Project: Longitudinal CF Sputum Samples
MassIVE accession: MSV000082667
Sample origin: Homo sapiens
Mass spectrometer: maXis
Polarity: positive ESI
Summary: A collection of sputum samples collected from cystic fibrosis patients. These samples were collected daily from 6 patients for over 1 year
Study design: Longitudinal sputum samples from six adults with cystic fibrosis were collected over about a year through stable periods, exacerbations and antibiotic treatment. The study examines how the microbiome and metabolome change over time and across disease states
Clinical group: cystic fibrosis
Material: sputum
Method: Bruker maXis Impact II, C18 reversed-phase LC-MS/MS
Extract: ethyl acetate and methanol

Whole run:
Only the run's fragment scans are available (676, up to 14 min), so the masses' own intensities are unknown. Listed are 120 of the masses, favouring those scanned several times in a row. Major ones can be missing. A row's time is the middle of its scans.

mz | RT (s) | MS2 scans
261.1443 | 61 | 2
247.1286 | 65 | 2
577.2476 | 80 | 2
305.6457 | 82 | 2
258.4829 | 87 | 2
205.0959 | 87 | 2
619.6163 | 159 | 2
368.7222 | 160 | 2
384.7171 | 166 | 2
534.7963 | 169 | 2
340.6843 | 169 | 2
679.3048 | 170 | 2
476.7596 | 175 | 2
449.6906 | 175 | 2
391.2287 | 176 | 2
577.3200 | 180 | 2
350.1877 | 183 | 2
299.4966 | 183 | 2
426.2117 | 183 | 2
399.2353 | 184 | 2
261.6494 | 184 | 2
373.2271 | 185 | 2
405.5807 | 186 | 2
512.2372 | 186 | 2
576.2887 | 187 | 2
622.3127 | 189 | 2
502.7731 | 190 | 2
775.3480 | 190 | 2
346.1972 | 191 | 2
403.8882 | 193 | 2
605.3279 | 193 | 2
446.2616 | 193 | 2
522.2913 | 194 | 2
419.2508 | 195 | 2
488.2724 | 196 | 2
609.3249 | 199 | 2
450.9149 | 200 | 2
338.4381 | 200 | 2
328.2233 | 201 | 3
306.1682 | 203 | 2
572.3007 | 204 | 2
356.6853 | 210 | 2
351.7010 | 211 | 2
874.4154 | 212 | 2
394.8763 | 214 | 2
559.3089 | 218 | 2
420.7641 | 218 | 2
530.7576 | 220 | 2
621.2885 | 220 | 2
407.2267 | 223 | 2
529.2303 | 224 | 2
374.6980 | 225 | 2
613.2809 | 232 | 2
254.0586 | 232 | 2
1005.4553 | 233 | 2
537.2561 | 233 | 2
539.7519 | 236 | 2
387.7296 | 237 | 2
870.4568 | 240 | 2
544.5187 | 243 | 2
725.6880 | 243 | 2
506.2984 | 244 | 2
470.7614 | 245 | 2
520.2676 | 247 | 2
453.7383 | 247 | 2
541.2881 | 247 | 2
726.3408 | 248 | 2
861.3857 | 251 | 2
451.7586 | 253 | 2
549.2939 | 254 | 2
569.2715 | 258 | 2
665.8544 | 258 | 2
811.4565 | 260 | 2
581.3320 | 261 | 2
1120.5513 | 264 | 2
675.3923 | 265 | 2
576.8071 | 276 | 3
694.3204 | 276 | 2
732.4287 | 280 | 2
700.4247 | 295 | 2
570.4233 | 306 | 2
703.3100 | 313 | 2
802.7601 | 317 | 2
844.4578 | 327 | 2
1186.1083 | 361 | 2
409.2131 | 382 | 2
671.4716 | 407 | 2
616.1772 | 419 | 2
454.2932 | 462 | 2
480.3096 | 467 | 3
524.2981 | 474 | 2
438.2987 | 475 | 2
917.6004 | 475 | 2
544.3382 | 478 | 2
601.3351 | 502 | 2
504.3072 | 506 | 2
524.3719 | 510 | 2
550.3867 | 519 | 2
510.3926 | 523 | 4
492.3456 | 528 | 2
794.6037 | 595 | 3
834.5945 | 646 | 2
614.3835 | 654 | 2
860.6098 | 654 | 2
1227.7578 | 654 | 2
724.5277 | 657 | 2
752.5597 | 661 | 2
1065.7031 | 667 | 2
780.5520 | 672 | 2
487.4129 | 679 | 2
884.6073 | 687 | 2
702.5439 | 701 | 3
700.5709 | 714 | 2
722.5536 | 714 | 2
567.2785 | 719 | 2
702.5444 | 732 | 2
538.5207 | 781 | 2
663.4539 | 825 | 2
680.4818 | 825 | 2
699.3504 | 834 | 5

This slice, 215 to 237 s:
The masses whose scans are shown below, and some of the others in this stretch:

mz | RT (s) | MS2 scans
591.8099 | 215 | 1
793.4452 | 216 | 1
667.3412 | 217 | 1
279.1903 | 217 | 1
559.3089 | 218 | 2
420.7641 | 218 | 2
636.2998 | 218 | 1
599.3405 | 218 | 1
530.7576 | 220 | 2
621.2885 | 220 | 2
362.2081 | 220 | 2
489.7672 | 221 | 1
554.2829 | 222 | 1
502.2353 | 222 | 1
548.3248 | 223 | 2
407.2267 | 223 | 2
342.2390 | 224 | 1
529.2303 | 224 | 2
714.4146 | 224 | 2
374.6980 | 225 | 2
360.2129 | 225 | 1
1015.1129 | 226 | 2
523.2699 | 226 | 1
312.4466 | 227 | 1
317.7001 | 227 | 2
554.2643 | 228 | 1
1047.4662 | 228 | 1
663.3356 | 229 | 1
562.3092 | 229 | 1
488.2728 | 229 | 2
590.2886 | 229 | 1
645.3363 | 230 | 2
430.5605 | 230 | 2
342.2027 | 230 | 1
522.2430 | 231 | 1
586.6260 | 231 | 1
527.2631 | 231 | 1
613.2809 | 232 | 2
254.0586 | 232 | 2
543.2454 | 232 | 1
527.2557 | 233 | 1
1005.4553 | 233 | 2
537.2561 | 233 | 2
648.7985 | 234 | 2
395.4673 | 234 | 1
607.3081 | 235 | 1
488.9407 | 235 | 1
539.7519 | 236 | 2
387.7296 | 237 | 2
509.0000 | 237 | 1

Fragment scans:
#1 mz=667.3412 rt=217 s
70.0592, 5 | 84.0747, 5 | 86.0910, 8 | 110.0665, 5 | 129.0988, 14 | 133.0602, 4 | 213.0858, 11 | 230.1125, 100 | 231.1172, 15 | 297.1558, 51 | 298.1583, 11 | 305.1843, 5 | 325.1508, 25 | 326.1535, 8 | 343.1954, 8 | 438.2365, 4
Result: Tentative composition C29H47N8O10+.
Annotated peaks: 438.2365 C25H32N3O4+; 305.1843 C17H25N2O3+; 230.1125 C9H16N3O4+; 213.0858 C9H13N2O4+; 133.0602 C4H9N2O3+

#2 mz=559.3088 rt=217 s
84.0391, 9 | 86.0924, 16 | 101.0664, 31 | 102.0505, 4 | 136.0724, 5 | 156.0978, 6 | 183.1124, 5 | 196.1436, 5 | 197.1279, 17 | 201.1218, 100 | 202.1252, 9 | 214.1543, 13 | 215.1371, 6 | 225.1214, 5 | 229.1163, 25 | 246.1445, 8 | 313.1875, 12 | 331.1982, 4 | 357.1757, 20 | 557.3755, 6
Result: C24H43N6O9+; most likely C24H42N6O9 as [M+H]+. No structure assigned.
Annotated peaks: 357.1757 C15H25N4O6+; 313.1875 C16H27NO5+•; 246.1445 C10H20N3O4+; 229.1163 C8H15N5O3+•; 214.1543 C10H20N3O2+; 197.1279 C10H17N2O2+; 196.1436 C10H18N3O+; 183.1124 C9H15N2O2+

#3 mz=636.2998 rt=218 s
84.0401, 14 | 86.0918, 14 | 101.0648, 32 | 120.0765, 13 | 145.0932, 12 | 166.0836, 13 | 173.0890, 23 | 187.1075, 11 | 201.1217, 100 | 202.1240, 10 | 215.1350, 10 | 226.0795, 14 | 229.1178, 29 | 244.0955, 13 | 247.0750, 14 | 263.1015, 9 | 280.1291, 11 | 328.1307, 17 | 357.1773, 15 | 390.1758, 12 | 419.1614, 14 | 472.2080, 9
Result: C28H42N7O10+; most likely C28H41N7O10 as [M+H]+. No structure assigned.
Annotated peaks: 263.1015 C13H15N2O4+; 247.0750 C17H11O2+; 244.0955 C14H14NO3+; 229.1178 C10H17N2O4+; 187.1075 C8H15N2O3+

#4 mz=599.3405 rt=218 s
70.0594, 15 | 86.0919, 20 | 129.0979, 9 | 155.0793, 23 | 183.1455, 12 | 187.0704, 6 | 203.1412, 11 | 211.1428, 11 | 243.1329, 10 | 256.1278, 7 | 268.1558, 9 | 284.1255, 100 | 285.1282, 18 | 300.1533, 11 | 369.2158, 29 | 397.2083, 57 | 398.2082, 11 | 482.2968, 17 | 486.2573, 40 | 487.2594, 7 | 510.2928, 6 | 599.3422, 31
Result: C27H47N6O9+; most likely C27H46N6O9 as [M+H]+. No structure assigned.
Annotated peaks: 599.3422 C27H47N6O9+ (precursor); 486.2573 C26H36N3O6+; 482.2968 C23H40N5O6+; 268.1558 C15H18N5+; 256.1278 C11H18N3O4+; 243.1329 C11H19N2O4+; 211.1428 C11H19N2O2+; 203.1412 C12H17N3+•; 187.0704 C7H11N2O4+; 155.0793 C5H9N5O+•

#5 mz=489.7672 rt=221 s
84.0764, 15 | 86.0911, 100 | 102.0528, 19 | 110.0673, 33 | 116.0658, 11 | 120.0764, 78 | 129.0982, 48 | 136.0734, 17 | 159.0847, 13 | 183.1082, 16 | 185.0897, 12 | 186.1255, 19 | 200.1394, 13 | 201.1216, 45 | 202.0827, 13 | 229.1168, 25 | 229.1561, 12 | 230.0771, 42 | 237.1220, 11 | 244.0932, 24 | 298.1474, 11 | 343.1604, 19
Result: No confident formula. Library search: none.

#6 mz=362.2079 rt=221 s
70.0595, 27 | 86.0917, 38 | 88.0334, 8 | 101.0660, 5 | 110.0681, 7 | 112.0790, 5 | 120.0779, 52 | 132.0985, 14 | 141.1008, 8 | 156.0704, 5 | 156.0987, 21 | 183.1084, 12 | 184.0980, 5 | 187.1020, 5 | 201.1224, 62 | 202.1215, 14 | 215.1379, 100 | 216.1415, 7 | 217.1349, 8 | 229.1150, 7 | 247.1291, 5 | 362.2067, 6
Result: Tentatively Phe-Pro-Val, CC(C)C(NC(=O)C1CCCN1C(=O)C(N)Cc1ccccc1)C(=O)O or a related isomer (C19H27N3O4, [M+H]+).
Annotated peaks: 362.2067 C19H28N3O4+ (precursor); 215.1379 C10H19N2O3+; 202.1215 C13H16NO+; 201.1224 C9H17N2O3+

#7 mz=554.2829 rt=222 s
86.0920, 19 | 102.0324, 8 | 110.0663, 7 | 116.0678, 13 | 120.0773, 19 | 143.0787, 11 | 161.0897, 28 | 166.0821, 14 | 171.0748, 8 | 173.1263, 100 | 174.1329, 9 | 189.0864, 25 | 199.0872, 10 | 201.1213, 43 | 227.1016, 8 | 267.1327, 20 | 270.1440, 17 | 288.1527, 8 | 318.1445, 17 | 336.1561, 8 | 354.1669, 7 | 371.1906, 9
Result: C25H40N5O9+; most likely C25H39N5O9 as [M+H]+. No structure assigned.
Annotated peaks: 371.1906 C16H27N4O6+; 318.1445 C16H20N3O4+; 270.1440 C12H20N3O4+; 267.1327 C13H19N2O4+; 227.1016 C10H15N2O4+; 189.0864 C7H13N2O4+; 166.0821 C4H12N3O4+
Ranked candidates for C25H39N5O9 [M+H]+: CC(C)CC(NC(=O)C(N)CO)C(=O)NC(CO)C(=O)NC(C(=O)NC(Cc1ccccc1)C(=O)O)C(C)O (in silico) (0.07); CCC(C)C(NC(=O)C(N)CO)C(=O)NC(CO)C(=O)NC(C(=O)NC(Cc1ccccc1)C(=O)O)C(C)O (in silico) (0.04); not listed (0.89)

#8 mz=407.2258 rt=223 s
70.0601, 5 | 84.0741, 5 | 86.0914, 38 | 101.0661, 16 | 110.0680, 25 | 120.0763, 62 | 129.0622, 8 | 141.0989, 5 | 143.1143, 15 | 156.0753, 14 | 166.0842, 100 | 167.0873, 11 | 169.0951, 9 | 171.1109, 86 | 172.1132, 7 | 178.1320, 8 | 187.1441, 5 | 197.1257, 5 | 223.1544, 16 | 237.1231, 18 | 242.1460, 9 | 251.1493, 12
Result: No confident formula. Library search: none.

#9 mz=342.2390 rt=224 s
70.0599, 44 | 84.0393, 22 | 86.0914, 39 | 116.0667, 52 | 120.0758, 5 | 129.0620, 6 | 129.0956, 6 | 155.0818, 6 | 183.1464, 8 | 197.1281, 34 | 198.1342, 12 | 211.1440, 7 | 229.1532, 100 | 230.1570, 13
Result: Likely diprotin A, CCC(C)C(N)C(=O)N1CCCC1C(=O)NC(C(=O)O)C(C)CC or a close isomer (C17H31N3O4, [M+H]+). Some main peaks are unassigned, so the spectrum may be mixed.

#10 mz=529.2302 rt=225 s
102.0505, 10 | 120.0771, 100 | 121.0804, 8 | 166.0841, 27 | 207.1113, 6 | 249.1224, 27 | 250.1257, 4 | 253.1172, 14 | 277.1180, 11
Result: Composition C26H33N4O8+; not identified further. Class: Polypeptides.
Annotated peaks: 277.1180 C14H17N2O4+; 253.1172 C12H17N2O4+; 249.1224 C13H17N2O3+; 207.1113 C11H15N2O2+

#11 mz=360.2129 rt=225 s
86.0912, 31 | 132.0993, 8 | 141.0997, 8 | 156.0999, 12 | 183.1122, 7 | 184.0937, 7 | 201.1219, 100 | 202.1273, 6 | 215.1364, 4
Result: C16H30N3O6+; most likely C16H29N3O6 as [M+H]+. No structure assigned. This scan alone may not settle the call.
Annotated peaks: 201.1219 C9H17N2O3+; 183.1122 C9H15N2O2+

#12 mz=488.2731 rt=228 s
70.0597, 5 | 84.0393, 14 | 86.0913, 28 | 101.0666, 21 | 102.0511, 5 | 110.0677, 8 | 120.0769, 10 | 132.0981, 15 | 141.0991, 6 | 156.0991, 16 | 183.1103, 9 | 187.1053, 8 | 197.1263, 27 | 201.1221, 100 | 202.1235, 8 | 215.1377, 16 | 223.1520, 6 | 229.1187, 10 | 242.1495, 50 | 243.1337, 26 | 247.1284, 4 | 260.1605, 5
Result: Composition C21H38N5O8+; not identified further.
Annotated peaks: 260.1605 C11H22N3O4+; 247.1284 C10H19N2O5+; 243.1337 C11H19N2O4+; 242.1495 C11H20N3O3+; 215.1377 C10H19N2O3+; 201.1221 C9H17N2O3+; 197.1263 C8H15N5O+•

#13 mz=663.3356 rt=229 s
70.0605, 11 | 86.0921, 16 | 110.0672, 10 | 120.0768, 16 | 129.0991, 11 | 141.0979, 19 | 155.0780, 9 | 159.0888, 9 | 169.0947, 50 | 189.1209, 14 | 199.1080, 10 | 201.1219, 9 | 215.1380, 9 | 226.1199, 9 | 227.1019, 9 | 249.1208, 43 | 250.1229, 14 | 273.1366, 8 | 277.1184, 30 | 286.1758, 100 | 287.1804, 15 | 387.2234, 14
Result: C31H47N6O10+; most likely C31H46N6O10 as [M+H]+. No structure assigned. Class: Polypeptides.
Annotated peaks: 387.2234 C17H31N4O6+; 286.1758 C13H24N3O4+; 227.1019 C10H15N2O4+; 215.1380 C10H19N2O3+; 201.1219 C9H17N2O3+; 199.1080 C9H15N2O3+; 169.0947 C6H11N5O+•
Ranked candidates for C31H46N6O10 [M+H]+: CC(NC(=O)C1CCCN1C(=O)C(NC(=O)C(Cc1ccccc1)NC(=O)C(N)CCC(=O)O)C(C)O)C(=O)NC(C(=O)O)C(C)C (in silico) (0.19); not listed (0.81)

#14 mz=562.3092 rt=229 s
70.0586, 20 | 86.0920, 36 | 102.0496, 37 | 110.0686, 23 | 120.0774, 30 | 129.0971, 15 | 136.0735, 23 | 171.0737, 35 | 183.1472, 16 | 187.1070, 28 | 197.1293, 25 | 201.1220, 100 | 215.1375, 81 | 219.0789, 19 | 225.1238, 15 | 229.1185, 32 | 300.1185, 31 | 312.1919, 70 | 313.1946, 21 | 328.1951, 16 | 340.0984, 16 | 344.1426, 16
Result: Tentative composition C24H44N5O10+. This scan alone may not settle the call.
Annotated peaks: 340.0984 C10H18N3O10+; 328.1951 C13H30NO8+; 312.1919 C15H26N3O4+; 300.1185 C12H18N3O6+; 229.1185 C10H17N2O4+; 219.0789 C16H11O+; 215.1375 C10H19N2O3+; 201.1220 C9H17N2O3+; 187.1070 C8H15N2O3+; 171.0737 C5H9N5O2+•

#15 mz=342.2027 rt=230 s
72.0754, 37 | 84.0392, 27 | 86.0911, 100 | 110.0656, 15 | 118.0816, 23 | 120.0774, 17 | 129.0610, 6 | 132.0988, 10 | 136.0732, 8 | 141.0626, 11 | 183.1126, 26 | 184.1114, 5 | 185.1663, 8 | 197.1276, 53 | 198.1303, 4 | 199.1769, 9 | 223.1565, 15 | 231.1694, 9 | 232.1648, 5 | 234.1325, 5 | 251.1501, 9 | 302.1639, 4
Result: Tentative composition C16H28N3O5+. This ion alone may not settle the call. Some main peaks are unassigned, so the spectrum may be mixed.

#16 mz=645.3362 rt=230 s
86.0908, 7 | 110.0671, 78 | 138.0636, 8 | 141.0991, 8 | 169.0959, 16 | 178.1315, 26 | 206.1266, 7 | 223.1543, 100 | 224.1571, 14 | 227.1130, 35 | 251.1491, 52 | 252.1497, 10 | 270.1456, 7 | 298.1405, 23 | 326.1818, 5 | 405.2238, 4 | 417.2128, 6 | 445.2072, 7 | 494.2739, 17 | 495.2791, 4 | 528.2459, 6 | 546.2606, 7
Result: Tentative composition C30H45N8O8+.
Annotated peaks: 445.2072 C22H29N4O6+; 417.2128 C21H29N4O5+; 405.2238 C19H29N6O4+; 326.1818 C14H24N5O4+; 298.1405 C14H16N7O+; 270.1456 C13H16N7+; 227.1130 C9H15N4O3+; 169.0959 C8H13N2O2+

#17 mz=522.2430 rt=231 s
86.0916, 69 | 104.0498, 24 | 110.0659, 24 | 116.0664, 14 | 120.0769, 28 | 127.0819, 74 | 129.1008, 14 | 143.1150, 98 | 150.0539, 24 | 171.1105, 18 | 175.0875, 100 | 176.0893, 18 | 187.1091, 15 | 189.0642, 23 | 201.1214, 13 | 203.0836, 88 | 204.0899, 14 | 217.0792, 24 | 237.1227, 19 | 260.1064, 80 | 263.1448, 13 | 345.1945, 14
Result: Tentative composition C21H40N5O6S2+.
Annotated peaks: 345.1945 C15H29N4O3S+; 263.1448 C16H23OS+; 237.1227 C12H17N2O3+; 217.0792 C12H13N2S+; 203.0836 C8H15N2O2S+; 187.1091 C11H13N3+•; 150.0539 C8H8NO2+; 104.0498 C7H6N+

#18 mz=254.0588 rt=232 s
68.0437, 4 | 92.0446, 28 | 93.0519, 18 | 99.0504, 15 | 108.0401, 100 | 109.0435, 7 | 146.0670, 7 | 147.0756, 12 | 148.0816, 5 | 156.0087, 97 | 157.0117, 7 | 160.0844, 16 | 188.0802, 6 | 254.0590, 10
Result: Tentative composition C10H12N3O3S+. This scan alone may not settle the call.

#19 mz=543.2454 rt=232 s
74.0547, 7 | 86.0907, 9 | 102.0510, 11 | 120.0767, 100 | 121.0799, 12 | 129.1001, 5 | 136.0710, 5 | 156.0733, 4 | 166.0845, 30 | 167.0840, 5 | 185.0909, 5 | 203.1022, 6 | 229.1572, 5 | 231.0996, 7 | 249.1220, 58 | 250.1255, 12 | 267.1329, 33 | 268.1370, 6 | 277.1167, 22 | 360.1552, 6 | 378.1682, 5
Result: C27H35N4O8+; most likely C27H34N4O8 as [M+H]+. No structure assigned.
Annotated peaks: 378.1682 C23H24NO4+; 360.1552 C18H22N3O5+; 277.1167 C14H17N2O4+; 267.1329 C13H19N2O4+; 249.1220 C13H17N2O3+; 229.1572 C16H21O+; 203.1022 C8H15N2O4+; 185.0909 C8H13N2O3+; 166.0845 C7H10N4O+•; 136.0710 C3H10N3O3+
Ranked candidates for C27H34N4O8 [M+H]+: CC(O)C(NC(=O)C(CCC(=O)O)NC(=O)C(N)Cc1ccccc1)C(=O)NC(Cc1ccccc1)C(=O)O (in silico) (0.16); not listed (0.84)

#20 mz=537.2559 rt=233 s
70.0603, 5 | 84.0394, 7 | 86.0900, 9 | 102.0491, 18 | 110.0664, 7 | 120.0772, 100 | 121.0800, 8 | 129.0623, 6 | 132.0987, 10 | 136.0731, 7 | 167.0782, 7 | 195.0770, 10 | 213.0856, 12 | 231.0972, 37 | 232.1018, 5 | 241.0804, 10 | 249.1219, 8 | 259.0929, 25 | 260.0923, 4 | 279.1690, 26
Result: Composition C25H37N4O9+; not identified further.
Annotated peaks: 279.1690 C15H23N2O3+; 249.1219 C13H17N2O3+; 241.0804 C10H13N2O5+; 231.0972 C9H15N2O5+; 213.0856 C9H13N2O4+

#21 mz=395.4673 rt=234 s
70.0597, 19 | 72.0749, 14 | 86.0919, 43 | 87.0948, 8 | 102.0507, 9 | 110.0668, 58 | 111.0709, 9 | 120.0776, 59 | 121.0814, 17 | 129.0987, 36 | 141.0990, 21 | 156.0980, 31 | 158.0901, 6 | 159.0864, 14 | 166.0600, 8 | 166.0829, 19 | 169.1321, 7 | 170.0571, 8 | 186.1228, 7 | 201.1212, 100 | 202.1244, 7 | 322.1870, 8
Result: Fragments with one fitting formula: 166.0600 C7H8N3O2+. No confident formula. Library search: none.

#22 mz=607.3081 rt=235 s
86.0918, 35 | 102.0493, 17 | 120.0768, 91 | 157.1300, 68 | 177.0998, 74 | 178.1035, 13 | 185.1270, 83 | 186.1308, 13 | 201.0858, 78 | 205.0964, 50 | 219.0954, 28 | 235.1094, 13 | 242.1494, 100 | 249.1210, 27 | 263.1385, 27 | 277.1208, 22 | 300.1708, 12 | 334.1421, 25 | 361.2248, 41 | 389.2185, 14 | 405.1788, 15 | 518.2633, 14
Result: C28H43N6O9+; most likely C28H42N6O9 as [M+H]+. No structure assigned.
Annotated peaks: 518.2633 C28H34N6O4+•; 405.1788 C21H27NO7+•; 277.1208 C19H17O2+; 263.1385 C14H19N2O3+; 242.1494 C11H20N3O3+; 235.1094 C15H13N3+•; 205.0964 C11H13N2O2+; 201.0858 C8H13N2O4+; 185.1270 C9H17N2O2+
Ranked candidates for C28H42N6O9 [M+H]+: CC(C)CC(NC(=O)C(C)N)C(=O)NCC(=O)NC(Cc1ccccc1)C(=O)NC(CCC(=O)O)C(=O)NC(C)C(=O)O (in silico) (0.11); not listed (0.89)

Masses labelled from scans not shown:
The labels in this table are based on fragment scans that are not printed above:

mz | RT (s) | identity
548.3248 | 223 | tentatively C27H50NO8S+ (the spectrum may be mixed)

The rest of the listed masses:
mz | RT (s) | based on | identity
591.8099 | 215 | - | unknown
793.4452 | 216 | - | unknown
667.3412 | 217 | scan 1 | tentatively C29H47N8O10+
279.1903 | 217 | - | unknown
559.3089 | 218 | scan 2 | probably C24H42N6O9 [M+H]+
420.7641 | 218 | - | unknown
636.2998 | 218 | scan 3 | probably C28H41N7O10 [M+H]+
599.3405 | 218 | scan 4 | probably C27H46N6O9 [M+H]+
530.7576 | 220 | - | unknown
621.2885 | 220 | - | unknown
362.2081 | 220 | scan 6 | tentatively Phe-Pro-Val or an isomer, C19H27N3O4 [M+H]+
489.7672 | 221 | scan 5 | unknown
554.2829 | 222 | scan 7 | probably C25H39N5O9 [M+H]+
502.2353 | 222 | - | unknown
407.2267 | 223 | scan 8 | unknown
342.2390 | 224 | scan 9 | likely diprotin A or an isomer, C17H31N3O4 [M+H]+ (the spectrum may be mixed)
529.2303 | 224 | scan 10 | C26H33N4O8+
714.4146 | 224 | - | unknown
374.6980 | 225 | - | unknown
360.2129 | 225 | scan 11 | probably C16H29N3O6 [M+H]+
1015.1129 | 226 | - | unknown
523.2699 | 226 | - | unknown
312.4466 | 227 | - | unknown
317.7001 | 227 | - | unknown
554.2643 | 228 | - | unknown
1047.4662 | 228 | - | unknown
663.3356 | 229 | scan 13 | probably C31H46N6O10 [M+H]+
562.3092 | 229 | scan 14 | tentatively C24H44N5O10+
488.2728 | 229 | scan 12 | C21H38N5O8+
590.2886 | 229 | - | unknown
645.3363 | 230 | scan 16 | tentatively C30H45N8O8+
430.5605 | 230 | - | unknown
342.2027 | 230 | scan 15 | tentatively C16H28N3O5+ (the spectrum may be mixed)
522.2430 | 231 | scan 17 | tentatively C21H40N5O6S2+
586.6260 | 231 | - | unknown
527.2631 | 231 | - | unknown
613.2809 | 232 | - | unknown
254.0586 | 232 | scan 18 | tentatively C10H12N3O3S+
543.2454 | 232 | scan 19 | probably C27H34N4O8 [M+H]+
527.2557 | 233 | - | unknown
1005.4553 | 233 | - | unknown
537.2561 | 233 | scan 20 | C25H37N4O9+
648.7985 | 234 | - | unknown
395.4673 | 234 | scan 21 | unknown
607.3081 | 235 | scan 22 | probably C28H42N6O9 [M+H]+
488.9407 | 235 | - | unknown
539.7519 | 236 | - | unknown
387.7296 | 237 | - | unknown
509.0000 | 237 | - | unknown